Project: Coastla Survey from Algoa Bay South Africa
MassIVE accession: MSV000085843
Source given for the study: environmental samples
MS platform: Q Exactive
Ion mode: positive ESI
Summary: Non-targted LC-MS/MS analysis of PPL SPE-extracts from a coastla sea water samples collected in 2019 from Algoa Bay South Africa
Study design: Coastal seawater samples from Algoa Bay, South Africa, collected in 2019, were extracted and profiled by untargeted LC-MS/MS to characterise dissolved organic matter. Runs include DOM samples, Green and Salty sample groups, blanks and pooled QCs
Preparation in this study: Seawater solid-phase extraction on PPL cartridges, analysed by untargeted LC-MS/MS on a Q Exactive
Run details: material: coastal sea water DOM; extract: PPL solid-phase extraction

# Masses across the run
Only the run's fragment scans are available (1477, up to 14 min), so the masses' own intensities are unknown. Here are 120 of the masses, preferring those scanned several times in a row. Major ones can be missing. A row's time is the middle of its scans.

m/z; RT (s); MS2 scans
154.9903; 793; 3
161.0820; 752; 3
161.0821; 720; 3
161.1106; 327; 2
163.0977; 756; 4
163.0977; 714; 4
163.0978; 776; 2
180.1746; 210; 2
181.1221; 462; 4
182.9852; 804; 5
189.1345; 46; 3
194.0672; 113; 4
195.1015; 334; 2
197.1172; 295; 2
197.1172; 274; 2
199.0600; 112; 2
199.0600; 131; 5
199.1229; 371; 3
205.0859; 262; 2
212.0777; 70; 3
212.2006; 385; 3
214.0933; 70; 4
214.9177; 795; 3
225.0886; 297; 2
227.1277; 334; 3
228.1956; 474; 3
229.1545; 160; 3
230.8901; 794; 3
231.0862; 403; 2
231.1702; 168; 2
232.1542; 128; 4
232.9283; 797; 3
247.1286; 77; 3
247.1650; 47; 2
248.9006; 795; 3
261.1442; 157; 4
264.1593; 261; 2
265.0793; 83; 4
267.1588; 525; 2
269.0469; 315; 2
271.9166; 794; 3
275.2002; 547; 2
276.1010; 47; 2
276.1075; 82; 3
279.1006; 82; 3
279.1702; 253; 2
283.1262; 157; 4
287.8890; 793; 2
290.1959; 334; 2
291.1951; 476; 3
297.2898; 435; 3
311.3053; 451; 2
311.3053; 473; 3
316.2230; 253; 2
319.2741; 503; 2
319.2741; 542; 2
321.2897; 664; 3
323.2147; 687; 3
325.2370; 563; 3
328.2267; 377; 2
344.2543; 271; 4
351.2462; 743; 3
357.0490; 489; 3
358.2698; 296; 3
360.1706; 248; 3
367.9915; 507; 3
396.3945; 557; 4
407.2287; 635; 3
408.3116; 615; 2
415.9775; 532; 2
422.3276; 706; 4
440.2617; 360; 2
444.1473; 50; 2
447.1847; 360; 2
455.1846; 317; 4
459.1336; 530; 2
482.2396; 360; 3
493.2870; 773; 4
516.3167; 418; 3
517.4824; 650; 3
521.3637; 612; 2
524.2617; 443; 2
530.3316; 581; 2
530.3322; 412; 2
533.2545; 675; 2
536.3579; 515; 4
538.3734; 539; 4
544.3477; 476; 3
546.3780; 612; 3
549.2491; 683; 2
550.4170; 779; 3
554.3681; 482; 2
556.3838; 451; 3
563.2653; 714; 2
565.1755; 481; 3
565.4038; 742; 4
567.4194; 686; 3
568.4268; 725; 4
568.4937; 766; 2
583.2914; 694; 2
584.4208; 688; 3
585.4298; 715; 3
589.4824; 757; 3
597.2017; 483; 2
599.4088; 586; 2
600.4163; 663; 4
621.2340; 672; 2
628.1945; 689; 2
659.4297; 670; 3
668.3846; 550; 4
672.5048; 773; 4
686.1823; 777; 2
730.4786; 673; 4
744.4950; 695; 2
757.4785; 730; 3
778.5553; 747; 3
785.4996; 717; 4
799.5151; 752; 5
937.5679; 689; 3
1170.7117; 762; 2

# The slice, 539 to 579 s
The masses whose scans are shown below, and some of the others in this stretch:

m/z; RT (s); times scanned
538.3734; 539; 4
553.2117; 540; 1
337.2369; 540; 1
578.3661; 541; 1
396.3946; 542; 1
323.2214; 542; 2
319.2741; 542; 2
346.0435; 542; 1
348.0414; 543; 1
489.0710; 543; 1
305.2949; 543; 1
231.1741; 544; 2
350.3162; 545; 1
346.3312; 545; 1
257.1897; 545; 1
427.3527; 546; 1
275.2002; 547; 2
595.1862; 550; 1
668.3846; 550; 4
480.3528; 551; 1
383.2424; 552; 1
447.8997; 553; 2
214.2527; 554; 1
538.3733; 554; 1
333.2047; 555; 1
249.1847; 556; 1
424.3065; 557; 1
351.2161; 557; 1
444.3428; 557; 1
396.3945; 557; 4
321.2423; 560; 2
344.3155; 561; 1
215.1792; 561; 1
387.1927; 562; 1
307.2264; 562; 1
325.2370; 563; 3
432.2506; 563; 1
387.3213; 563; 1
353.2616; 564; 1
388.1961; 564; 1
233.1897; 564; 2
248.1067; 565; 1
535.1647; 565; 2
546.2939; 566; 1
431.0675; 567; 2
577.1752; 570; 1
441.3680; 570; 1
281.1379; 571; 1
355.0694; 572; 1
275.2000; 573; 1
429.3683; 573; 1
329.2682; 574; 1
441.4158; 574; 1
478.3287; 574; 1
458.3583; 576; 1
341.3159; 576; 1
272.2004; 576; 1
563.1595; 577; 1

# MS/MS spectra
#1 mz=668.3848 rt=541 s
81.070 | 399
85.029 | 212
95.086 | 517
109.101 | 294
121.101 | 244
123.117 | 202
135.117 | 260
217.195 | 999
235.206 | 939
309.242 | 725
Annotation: Ion formula probably C31H58NO14+.
Annotated peaks: 309.242 C19H33O3+ | 235.206 C16H27O+ | 217.195 C16H25+ | 135.117 C10H15+ | 123.117 C9H15+ | 121.101 C9H13+ | 109.101 C8H13+ | 95.086 C7H11+ | 85.029 C4H5O2+ | 81.070 C6H9+

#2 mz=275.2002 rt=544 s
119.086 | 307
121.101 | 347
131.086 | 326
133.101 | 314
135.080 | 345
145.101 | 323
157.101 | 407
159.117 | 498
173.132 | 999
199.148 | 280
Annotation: Ion formula C18H27O2+; adduct and structure open. Likely class: Prenol lipids.
Annotated peaks: 199.148 C15H19+ (C3H8O2 lost) | 173.132 C13H17+ | 159.117 C12H15+ | 157.101 C12H13+ | 145.101 C11H13+ | 135.080 C9H11O+ | 133.101 C10H13+ | 131.086 C10H11+ | 121.101 C9H13+ | 119.086 C9H11+

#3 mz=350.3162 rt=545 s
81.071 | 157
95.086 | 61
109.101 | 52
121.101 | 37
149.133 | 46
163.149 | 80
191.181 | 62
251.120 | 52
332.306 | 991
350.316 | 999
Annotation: Likely formula C21H39N3O ([M+H]+, ion C21H40N3O+). Likely class: Prenol lipids.
Annotated peaks: 350.316 precursor | 332.306 C21H38N3+ (H2O lost) | 191.181 C14H23+ | 163.149 C12H19+ | 149.133 C11H17+ | 109.101 C8H13+ | 95.086 C7H11+ | 81.071 C6H9+

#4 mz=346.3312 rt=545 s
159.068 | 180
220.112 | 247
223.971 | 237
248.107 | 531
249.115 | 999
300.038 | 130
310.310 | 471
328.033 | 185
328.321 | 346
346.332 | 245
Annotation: Ion formula probably C20H44NO3+. Much of the strong signal is not assigned to this ion.

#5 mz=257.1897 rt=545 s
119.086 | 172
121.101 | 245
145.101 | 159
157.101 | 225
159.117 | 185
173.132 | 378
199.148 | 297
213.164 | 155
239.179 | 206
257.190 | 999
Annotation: Ion formula C18H25O+; adduct and structure open. Likely class: Prenol lipids.
Annotated peaks: 257.190 precursor | 239.179 C18H23+ (H2O lost) | 213.164 C16H21+ (C2H4O lost) | 199.148 C15H19+ (C3H6O lost) | 173.132 C13H17+ (C5H8O lost) | 159.117 C12H15+ (C6H10O lost) | 157.101 C12H13+ | 145.101 C11H13+ | 121.101 C9H13+ | 119.086 C9H11+

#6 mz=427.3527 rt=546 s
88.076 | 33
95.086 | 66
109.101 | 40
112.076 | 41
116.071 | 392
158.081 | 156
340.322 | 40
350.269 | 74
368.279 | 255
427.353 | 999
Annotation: Ion formula C24H47N2O4+; adduct and structure open.
Annotated peaks: 427.353 precursor | 368.279 C21H38NO4+ (C3H9N lost) | 350.269 C21H36NO3+ | 340.322 C21H42NO2+ (C3H5NO2 lost) | 158.081 C7H12NO3+ | 116.071 C5H10NO2+ | 112.076 C6H10NO+ | 109.101 C8H13+ | 95.086 C7H11+ | 88.076 C4H10NO+

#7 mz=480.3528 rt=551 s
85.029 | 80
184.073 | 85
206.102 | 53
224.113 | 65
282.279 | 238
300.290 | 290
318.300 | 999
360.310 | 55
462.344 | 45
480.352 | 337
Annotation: Ion formula C24H50NO8+; adduct and structure open.
Annotated peaks: 480.352 precursor | 462.344 C24H48NO7+ (H2O lost) | 360.310 C20H42NO4+ | 318.300 C18H40NO3+ | 300.290 C18H38NO2+ | 282.279 C18H36NO+ | 224.113 C8H18NO6+ | 206.102 C8H16NO5+ | 85.029 C4H5O2+

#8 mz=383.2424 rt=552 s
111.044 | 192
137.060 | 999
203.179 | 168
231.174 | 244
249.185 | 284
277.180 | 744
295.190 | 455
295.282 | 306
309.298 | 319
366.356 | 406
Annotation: Likely formula C21H34O6 ([M+H]+, ion C21H35O6+).
Annotated peaks: 295.190 C17H27O4+ (C4H8O2 lost) | 277.180 C17H25O3+ | 249.185 C16H25O2+ | 231.174 C16H23O+ | 203.179 C15H23+ | 137.060 C8H9O2+ | 111.044 C6H7O2+

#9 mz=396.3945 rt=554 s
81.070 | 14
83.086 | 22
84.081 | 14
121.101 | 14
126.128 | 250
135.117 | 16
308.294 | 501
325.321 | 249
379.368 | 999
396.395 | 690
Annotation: Likely formula C24H49N3O ([M+H]+, ion C24H50N3O+). Likely class: Carboximidic acids and derivatives.
Annotated peaks: 396.395 precursor | 379.368 C24H47N2O+ (NH3 lost) | 325.321 C20H41N2O+ (C4H9N lost) | 308.294 C20H38NO+ (C4H12N2 lost) | 126.128 C8H16N+

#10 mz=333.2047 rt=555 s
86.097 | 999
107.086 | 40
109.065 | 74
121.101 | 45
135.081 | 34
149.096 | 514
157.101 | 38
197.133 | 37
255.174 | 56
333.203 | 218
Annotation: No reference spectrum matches. Formula: undetermined. Low-mass fragments fit 149.096 C10H13O+, 109.065 C7H9O+, 86.097 C5H12N+. Possible markers: 86.097 (leucine or isoleucine immonium).

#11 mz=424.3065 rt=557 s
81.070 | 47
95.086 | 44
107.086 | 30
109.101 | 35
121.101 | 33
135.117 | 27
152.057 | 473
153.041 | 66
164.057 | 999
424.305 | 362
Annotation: Ion formula probably C25H38N5O+.
Structure candidates for C25H37N5O [M+H]+, most likely first: C=C1CCCC2C1(C)CCC(C)C2(C)CCC1(C)CCn2cnc3ncnc(c32)N1O, p=0.17 | C=C1CCC2C(C)(C)CCCC2(C)C1CCC(C)=CCn1c(=O)[nH]c2ncnc(N)c21 (in silico), p=0.06 | not listed, p=0.77
Annotated peaks: 424.305 precursor | 164.057 C6H6N5O+ | 152.057 C5H6N5O+ | 95.086 C7H11+ | 81.070 C6H9+

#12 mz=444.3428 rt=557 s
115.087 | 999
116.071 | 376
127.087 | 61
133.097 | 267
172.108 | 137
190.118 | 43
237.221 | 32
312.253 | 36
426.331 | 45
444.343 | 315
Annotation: Likely formula C23H45N3O5 ([M+H]+, ion C23H46N3O5+). Likely class: Carboxylic acids and derivatives.
Structure candidates for C23H45N3O5 [M+H]+, most likely first: CCCCCCCCCCCCCC(O)CC(=O)NCC(=O)NC(CCCN)C(=O)O (in silico), p=0.21 | not listed, p=0.79
Annotated peaks: 444.343 precursor | 190.118 C7H16N3O3+ | 172.108 C7H14N3O2+ | 133.097 C5H13N2O2+ | 127.087 C6H11N2O+ | 116.071 C5H10NO2+ | 115.087 C5H11N2O+

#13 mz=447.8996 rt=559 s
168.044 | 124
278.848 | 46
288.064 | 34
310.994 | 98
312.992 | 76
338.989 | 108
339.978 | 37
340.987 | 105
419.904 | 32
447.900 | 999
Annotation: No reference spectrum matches. Formula: undetermined. Neutral losses: CO to 419.904.

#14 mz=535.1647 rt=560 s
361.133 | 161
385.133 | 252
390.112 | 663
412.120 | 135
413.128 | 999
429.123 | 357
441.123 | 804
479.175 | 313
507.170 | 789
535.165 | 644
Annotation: Likely formula C35H22N2O4 ([M+H]+, ion C35H23N2O4+).
Structure candidates for C35H22N2O4 [M+H]+, most likely first: O=C1C(=Cc2ccc(O)cc2)c2[nH]c3ccccc3c2C1=C1C(=O)C(c2ccc(O)cc2)c2[nH]c3ccccc3c21 (in silico), p=0.14 | not listed, p=0.86
Annotated peaks: 535.165 precursor | 507.170 C34H23N2O3+ (CO lost) | 479.175 C33H23N2O2+ (C2O2 lost) | 441.123 C29H17N2O3+ (C6H6O lost) | 429.123 C28H17N2O3+ | 413.128 C28H17N2O2+ | 412.120 C28H16N2O2+• | 390.112 C26H16NO3+ | 385.133 C27H17N2O+ | 361.133 C25H17N2O+

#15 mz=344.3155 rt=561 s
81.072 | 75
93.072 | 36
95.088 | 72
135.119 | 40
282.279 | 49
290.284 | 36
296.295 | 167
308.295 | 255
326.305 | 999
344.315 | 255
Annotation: Likely formula C20H41NO3 ([M+H]+, ion C20H42NO3+).
Annotated peaks: 344.315 precursor | 326.305 C20H40NO2+ (H2O lost) | 308.295 C20H38NO+ (2 H2O lost) | 296.295 C19H38NO+ (CH4O2 lost) | 282.279 C18H36NO+ (C2H6O2 lost)

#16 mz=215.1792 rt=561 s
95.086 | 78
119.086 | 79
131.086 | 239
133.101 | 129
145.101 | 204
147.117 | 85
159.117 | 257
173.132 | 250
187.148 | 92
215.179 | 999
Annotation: Ion formula C16H23+; adduct and structure open.
Annotated peaks: 215.179 precursor | 187.148 C14H19+ (C2H4 lost) | 173.132 C13H17+ (C3H6 lost) | 159.117 C12H15+ (C4H8 lost) | 147.117 C11H15+ (C5H8 lost) | 145.101 C11H13+ (C5H10 lost) | 133.101 C10H13+ (C6H10 lost) | 131.086 C10H11+ (C6H12 lost) | 119.086 C9H11+ (C7H12 lost) | 95.086 C7H11+

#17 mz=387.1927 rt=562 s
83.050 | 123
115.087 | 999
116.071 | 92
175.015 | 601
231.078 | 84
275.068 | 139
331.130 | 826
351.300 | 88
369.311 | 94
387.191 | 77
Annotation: Ion formula probably C21H27N2O5+. This scan alone may not settle the call.
Annotated peaks: 387.191 precursor | 331.130 C17H19N2O5+ (C4H8 lost) | 116.071 C5H10NO2+ | 115.087 C5H11N2O+ | 83.050 C5H7O+

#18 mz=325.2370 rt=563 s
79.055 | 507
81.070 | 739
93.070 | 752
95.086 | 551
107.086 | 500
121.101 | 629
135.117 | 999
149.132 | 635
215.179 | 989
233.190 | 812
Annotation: Likely the lipid MG 16:3 (C19H32O4, [M+H]+).
Annotated peaks: 233.190 C16H25O+ (C3H8O3 lost) | 215.179 C16H23+ | 149.132 C11H17+ | 135.117 C10H15+ | 121.101 C9H13+ | 107.086 C8H11+ | 95.086 C7H11+ | 93.070 C7H9+ | 81.070 C6H9+ | 79.055 C6H7+

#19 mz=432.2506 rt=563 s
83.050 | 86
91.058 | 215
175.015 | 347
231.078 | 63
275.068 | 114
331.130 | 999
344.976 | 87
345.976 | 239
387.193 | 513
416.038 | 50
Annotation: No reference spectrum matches. Formula candidates: C21H39NO6P+ 0.46. Neutral losses: C2H7N to 387.193. Low-mass fragments fit 83.050 C5H7O+.

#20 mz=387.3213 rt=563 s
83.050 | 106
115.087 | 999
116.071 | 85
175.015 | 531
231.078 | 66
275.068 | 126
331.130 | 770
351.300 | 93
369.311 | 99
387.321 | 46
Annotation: Tentatively 3-hydroxyhexadecanoyl ornithine, CCCCCCCCCCCCCC(O)CC(=O)NC(CCCN)C(=O)O or a related isomer (C21H42N2O4, [M+H]+).

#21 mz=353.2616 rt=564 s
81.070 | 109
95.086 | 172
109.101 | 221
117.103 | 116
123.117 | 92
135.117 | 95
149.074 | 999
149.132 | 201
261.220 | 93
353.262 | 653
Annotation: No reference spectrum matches. Formula candidates: C20H37N2OS+ 0.65. Top candidate: [M+H]+ of C20H36N2OS. If C20H37N2OS+: fragment formulas: 149.132 C11H17+, 149.074 C5H13N2OS+, 135.117 C10H15+, 123.117 C9H15+, 117.103 C5H13N2O+, 109.101 C8H13+, 95.086 C7H11+, 81.070 C6H9+.

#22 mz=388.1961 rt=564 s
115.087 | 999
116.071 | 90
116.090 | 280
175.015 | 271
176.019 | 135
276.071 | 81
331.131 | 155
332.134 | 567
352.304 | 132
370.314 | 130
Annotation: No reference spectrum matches. Formula: undetermined. Neutral losses: C4H8 to 332.134. Low-mass fragments fit 116.071 C5H10NO2+, 115.087 C5H11N2O+.

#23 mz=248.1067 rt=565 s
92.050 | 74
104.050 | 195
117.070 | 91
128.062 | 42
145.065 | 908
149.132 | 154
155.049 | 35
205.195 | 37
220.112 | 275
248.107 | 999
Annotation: Likely formula C17H13NO ([M+H]+, ion C17H14NO+).
Structure candidates for C17H13NO [M+H]+, most likely first: 1-(anilinomethylidene)-2-naphthalenone, O=C1C=Cc2ccccc2C1=CNc1ccccc1, p=0.51 | not listed, p=0.49
Annotated peaks: 248.107 precursor | 220.112 C16H14N+ (CO lost) | 145.065 C10H9O+ | 117.070 C9H9+ | 104.050 C7H6N+ | 92.050 C6H6N+

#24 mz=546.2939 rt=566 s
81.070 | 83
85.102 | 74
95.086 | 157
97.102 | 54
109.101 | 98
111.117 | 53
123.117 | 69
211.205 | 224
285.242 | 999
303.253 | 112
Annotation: A weak lead: SQMG 14:0, C23H44O11S, [M+NH4]+.
Annotated peaks: 303.253 C17H35O4+ | 285.242 C17H33O3+ | 211.205 C14H27O+ | 123.117 C9H15+ | 111.117 C8H15+ | 109.101 C8H13+ | 97.102 C7H13+ | 95.086 C7H11+ | 85.102 C6H13+ | 81.070 C6H9+

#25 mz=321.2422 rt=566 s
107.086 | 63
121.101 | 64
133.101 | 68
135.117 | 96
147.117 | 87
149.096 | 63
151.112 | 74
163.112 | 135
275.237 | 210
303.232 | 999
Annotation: Tentatively 12,15-Epoxy-13,14-dimethyloctadeca-12,14,16-trienoic acid, CC=Cc1oc(CCCCCCCCCCC(=O)O)c(C)c1C or a related isomer (C20H32O3, [M+H]+).
Annotated peaks: 303.232 C20H31O2+ (H2O lost) | 275.237 C19H31O+ (CH2O2 lost) | 163.112 C11H15O+ | 151.112 C10H15O+ | 149.096 C10H13O+ | 147.117 C11H15+ | 135.117 C10H15+ | 133.101 C10H13+ | 121.101 C9H13+ | 107.086 C8H11+

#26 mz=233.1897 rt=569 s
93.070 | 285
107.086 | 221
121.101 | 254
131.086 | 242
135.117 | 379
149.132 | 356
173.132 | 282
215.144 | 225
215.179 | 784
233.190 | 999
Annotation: Ion formula C16H25O+; adduct and structure open.
Annotated peaks: 233.190 precursor | 215.179 C16H23+ (H2O lost) | 173.132 C13H17+ (C3H8O lost) | 149.132 C11H17+ (C5H8O lost) | 135.117 C10H15+ (C6H10O lost) | 131.086 C10H11+ | 121.101 C9H13+ | 107.086 C8H11+ | 93.070 C7H9+

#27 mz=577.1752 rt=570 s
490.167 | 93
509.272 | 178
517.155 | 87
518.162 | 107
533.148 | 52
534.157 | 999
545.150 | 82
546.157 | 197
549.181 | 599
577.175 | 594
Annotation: Ion formula probably C37H25N2O5+. This ion alone may not settle the call.
Annotated peaks: 577.175 precursor | 549.181 C36H25N2O4+ (CO lost) | 546.157 C36H22N2O4+• | 545.150 C36H21N2O4+ (CH4O lost) | 534.157 C35H22N2O4+• | 533.148 C35H21N2O4+ (C2H4O lost) | 518.162 C35H22N2O3+• | 517.155 C35H21N2O3+ (C2H4O2 lost)

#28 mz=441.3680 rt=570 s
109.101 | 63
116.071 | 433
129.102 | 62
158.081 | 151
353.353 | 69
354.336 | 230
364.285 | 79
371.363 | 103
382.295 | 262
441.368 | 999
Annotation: Ion formula probably C25H49N2O4+.
Annotated peaks: 441.368 precursor | 382.295 C22H40NO4+ (C3H9N lost) | 371.363 C22H47N2O2+ (C3H2O2 lost) | 364.285 C22H38NO3+ | 354.336 C22H44NO2+ (C3H5NO2 lost) | 353.353 C22H45N2O+ (C3H4O3 lost) | 158.081 C7H12NO3+ | 129.102 C6H13N2O+ | 116.071 C5H10NO2+ | 109.101 C8H13+

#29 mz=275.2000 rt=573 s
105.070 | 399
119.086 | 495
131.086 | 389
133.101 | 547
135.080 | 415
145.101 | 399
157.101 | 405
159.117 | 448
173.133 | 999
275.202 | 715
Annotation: Ion formula C18H27O2+; adduct and structure open. Likely class: Prenol lipids.
Annotated peaks: 275.202 precursor | 173.133 C13H17+ | 159.117 C12H15+ | 157.101 C12H13+ | 145.101 C11H13+ | 135.080 C9H11O+ | 133.101 C10H13+ | 131.086 C10H11+ | 119.086 C9H11+ | 105.070 C8H9+

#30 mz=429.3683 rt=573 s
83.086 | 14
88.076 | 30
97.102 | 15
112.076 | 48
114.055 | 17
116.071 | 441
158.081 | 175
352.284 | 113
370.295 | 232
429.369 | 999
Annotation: Ion formula probably C24H49N2O4+. Likely class: Carboxylic acids and derivatives.
Annotated peaks: 429.369 precursor | 370.295 C21H40NO4+ (C3H9N lost) | 352.284 C21H38NO3+ | 158.081 C7H12NO3+ | 116.071 C5H10NO2+ | 112.076 C6H10NO+ | 88.076 C4H10NO+

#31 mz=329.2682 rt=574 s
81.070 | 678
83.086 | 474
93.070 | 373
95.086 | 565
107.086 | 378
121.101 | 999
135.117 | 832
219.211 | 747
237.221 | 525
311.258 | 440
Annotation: Ion formula C19H37O4+; adduct and structure open. Likely class: Glycerolipids.
Annotated peaks: 311.258 C19H35O3+ (H2O lost) | 237.221 C16H29O+ (C3H8O3 lost) | 219.211 C16H27+ | 135.117 C10H15+ | 121.101 C9H13+ | 107.086 C8H11+ | 95.086 C7H11+ | 93.070 C7H9+ | 83.086 C6H11+ | 81.070 C6H9+

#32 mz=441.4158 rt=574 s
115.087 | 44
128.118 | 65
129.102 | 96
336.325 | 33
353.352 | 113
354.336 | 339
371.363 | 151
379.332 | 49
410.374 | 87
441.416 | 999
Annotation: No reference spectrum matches. Formula candidates: C25H53N4O2+ 0.18. Neutral losses: CH5N to 410.374. Low-mass fragments fit 129.102 C6H13N2O+, 128.118 C6H14N3+, 115.087 C5H11N2O+.

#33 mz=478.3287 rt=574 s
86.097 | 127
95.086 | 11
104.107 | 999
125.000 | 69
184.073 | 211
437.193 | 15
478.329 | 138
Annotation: Likely the lipid LPC O-16:2 (C24H48NO6P, [M+H]+).
Annotated peaks: 478.329 precursor | 184.073 C5H15NO4P+ | 125.000 C2H6O4P+ | 104.107 C5H14NO+ | 86.097 C5H12N+

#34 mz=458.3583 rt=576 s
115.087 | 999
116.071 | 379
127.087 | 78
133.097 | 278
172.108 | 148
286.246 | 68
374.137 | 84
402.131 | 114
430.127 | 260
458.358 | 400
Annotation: Likely formula C24H47N3O5 ([M+H]+, ion C24H48N3O5+). Likely class: Carboxylic acids and derivatives.
Structure candidates for C24H47N3O5 [M+H]+, most likely first: CCCCCCCCCCCCCCC(O)CC(=O)NCC(=O)NC(CCCN)C(=O)O (in silico), p=0.22 | not listed, p=0.78
Annotated peaks: 458.358 precursor | 172.108 C7H14N3O2+ | 133.097 C5H13N2O2+ | 127.087 C6H11N2O+ | 116.071 C5H10NO2+ | 115.087 C5H11N2O+

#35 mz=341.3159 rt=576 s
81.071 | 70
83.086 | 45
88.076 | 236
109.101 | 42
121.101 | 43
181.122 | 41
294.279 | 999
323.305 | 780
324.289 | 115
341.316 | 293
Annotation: Likely formula C20H40N2O2 ([M+H]+, ion C20H41N2O2+).
Annotated peaks: 341.316 precursor | 324.289 C20H38NO2+ (NH3 lost) | 323.305 C20H39N2O+ (H2O lost) | 294.279 C19H36NO+ (CH5NO lost) | 181.122 C11H17O2+ | 121.101 C9H13+ | 109.101 C8H13+ | 88.076 C4H10NO+ | 83.086 C6H11+ | 81.071 C6H9+

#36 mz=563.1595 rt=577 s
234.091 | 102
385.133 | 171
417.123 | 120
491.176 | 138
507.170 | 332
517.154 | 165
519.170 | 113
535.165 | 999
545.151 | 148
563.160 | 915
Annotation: Ion formula probably C36H23N2O5+.
Annotated peaks: 563.160 precursor | 545.151 C36H21N2O4+ (H2O lost) | 535.165 C35H23N2O4+ (CO lost) | 519.170 C35H23N2O3+ (CO2 lost) | 517.154 C35H21N2O3+ (CH2O2 lost) | 507.170 C34H23N2O3+ (C2O2 lost) | 491.176 C34H23N2O2+ (C2O3 lost) | 417.123 C27H17N2O3+ | 385.133 C27H17N2O+ | 234.091 C16H12NO+

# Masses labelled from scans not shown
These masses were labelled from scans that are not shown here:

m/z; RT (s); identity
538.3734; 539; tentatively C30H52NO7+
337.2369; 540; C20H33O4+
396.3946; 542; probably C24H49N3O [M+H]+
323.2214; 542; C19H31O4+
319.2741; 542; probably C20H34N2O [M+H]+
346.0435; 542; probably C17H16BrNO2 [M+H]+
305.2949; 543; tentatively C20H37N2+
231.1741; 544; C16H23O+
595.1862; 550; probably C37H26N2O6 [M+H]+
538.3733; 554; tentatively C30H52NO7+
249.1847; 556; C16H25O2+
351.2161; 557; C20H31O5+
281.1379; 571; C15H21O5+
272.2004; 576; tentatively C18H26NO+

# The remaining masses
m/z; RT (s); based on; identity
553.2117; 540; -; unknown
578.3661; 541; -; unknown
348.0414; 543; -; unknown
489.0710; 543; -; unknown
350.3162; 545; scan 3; probably C21H39N3O [M+H]+
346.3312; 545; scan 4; tentatively C20H44NO3+ (the spectrum may be mixed)
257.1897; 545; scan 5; C18H25O+
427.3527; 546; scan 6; C24H47N2O4+
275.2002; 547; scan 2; C18H27O2+
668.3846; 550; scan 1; tentatively C31H58NO14+
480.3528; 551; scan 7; C24H50NO8+
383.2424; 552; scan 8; probably C21H34O6 [M+H]+
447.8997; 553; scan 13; unknown
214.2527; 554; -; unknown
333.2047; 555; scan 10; unknown
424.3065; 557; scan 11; tentatively C25H38N5O+
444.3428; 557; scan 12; probably C23H45N3O5 [M+H]+
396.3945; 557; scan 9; probably C24H49N3O [M+H]+
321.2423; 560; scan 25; tentatively 12,15-Epoxy-13,14-dimethyloctadeca-12,14,16-trienoic acid or an isomer, C20H32O3 [M+H]+
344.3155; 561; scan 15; probably C20H41NO3 [M+H]+
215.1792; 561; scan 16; C16H23+
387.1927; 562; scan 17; tentatively C21H27N2O5+
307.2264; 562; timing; probably [M+H-H2O]+ of the molecule that gives 325.2370 (likely MG 16:3)
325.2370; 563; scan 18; likely MG 16:3, C19H32O4 [M+H]+
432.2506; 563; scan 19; unknown
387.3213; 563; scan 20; tentatively 3-hydroxyhexadecanoyl ornithine or an isomer, C21H42N2O4 [M+H]+
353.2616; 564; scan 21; unknown
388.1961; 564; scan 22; unknown
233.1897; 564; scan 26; C16H25O+
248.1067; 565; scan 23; probably C17H13NO [M+H]+
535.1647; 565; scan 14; probably C35H22N2O4 [M+H]+
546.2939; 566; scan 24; tentatively SQMG 14:0, C23H44O11S [M+NH4]+
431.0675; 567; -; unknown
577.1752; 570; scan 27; tentatively C37H25N2O5+
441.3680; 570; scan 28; tentatively C25H49N2O4+
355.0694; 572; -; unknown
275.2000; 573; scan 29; C18H27O2+
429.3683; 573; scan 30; tentatively C24H49N2O4+
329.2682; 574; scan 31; C19H37O4+
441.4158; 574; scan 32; unknown
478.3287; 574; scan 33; likely LPC O-16:2, C24H48NO6P [M+H]+
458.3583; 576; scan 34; probably C24H47N3O5 [M+H]+
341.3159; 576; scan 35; probably C20H40N2O2 [M+H]+
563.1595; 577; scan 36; tentatively C36H23N2O5+

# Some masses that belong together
- At 563 s, 2 masses probably come from one molecule, likely MG 16:3 (C19H32O4): 325.2370 [M+H]+ and 307.2264 [M+H-H2O]+.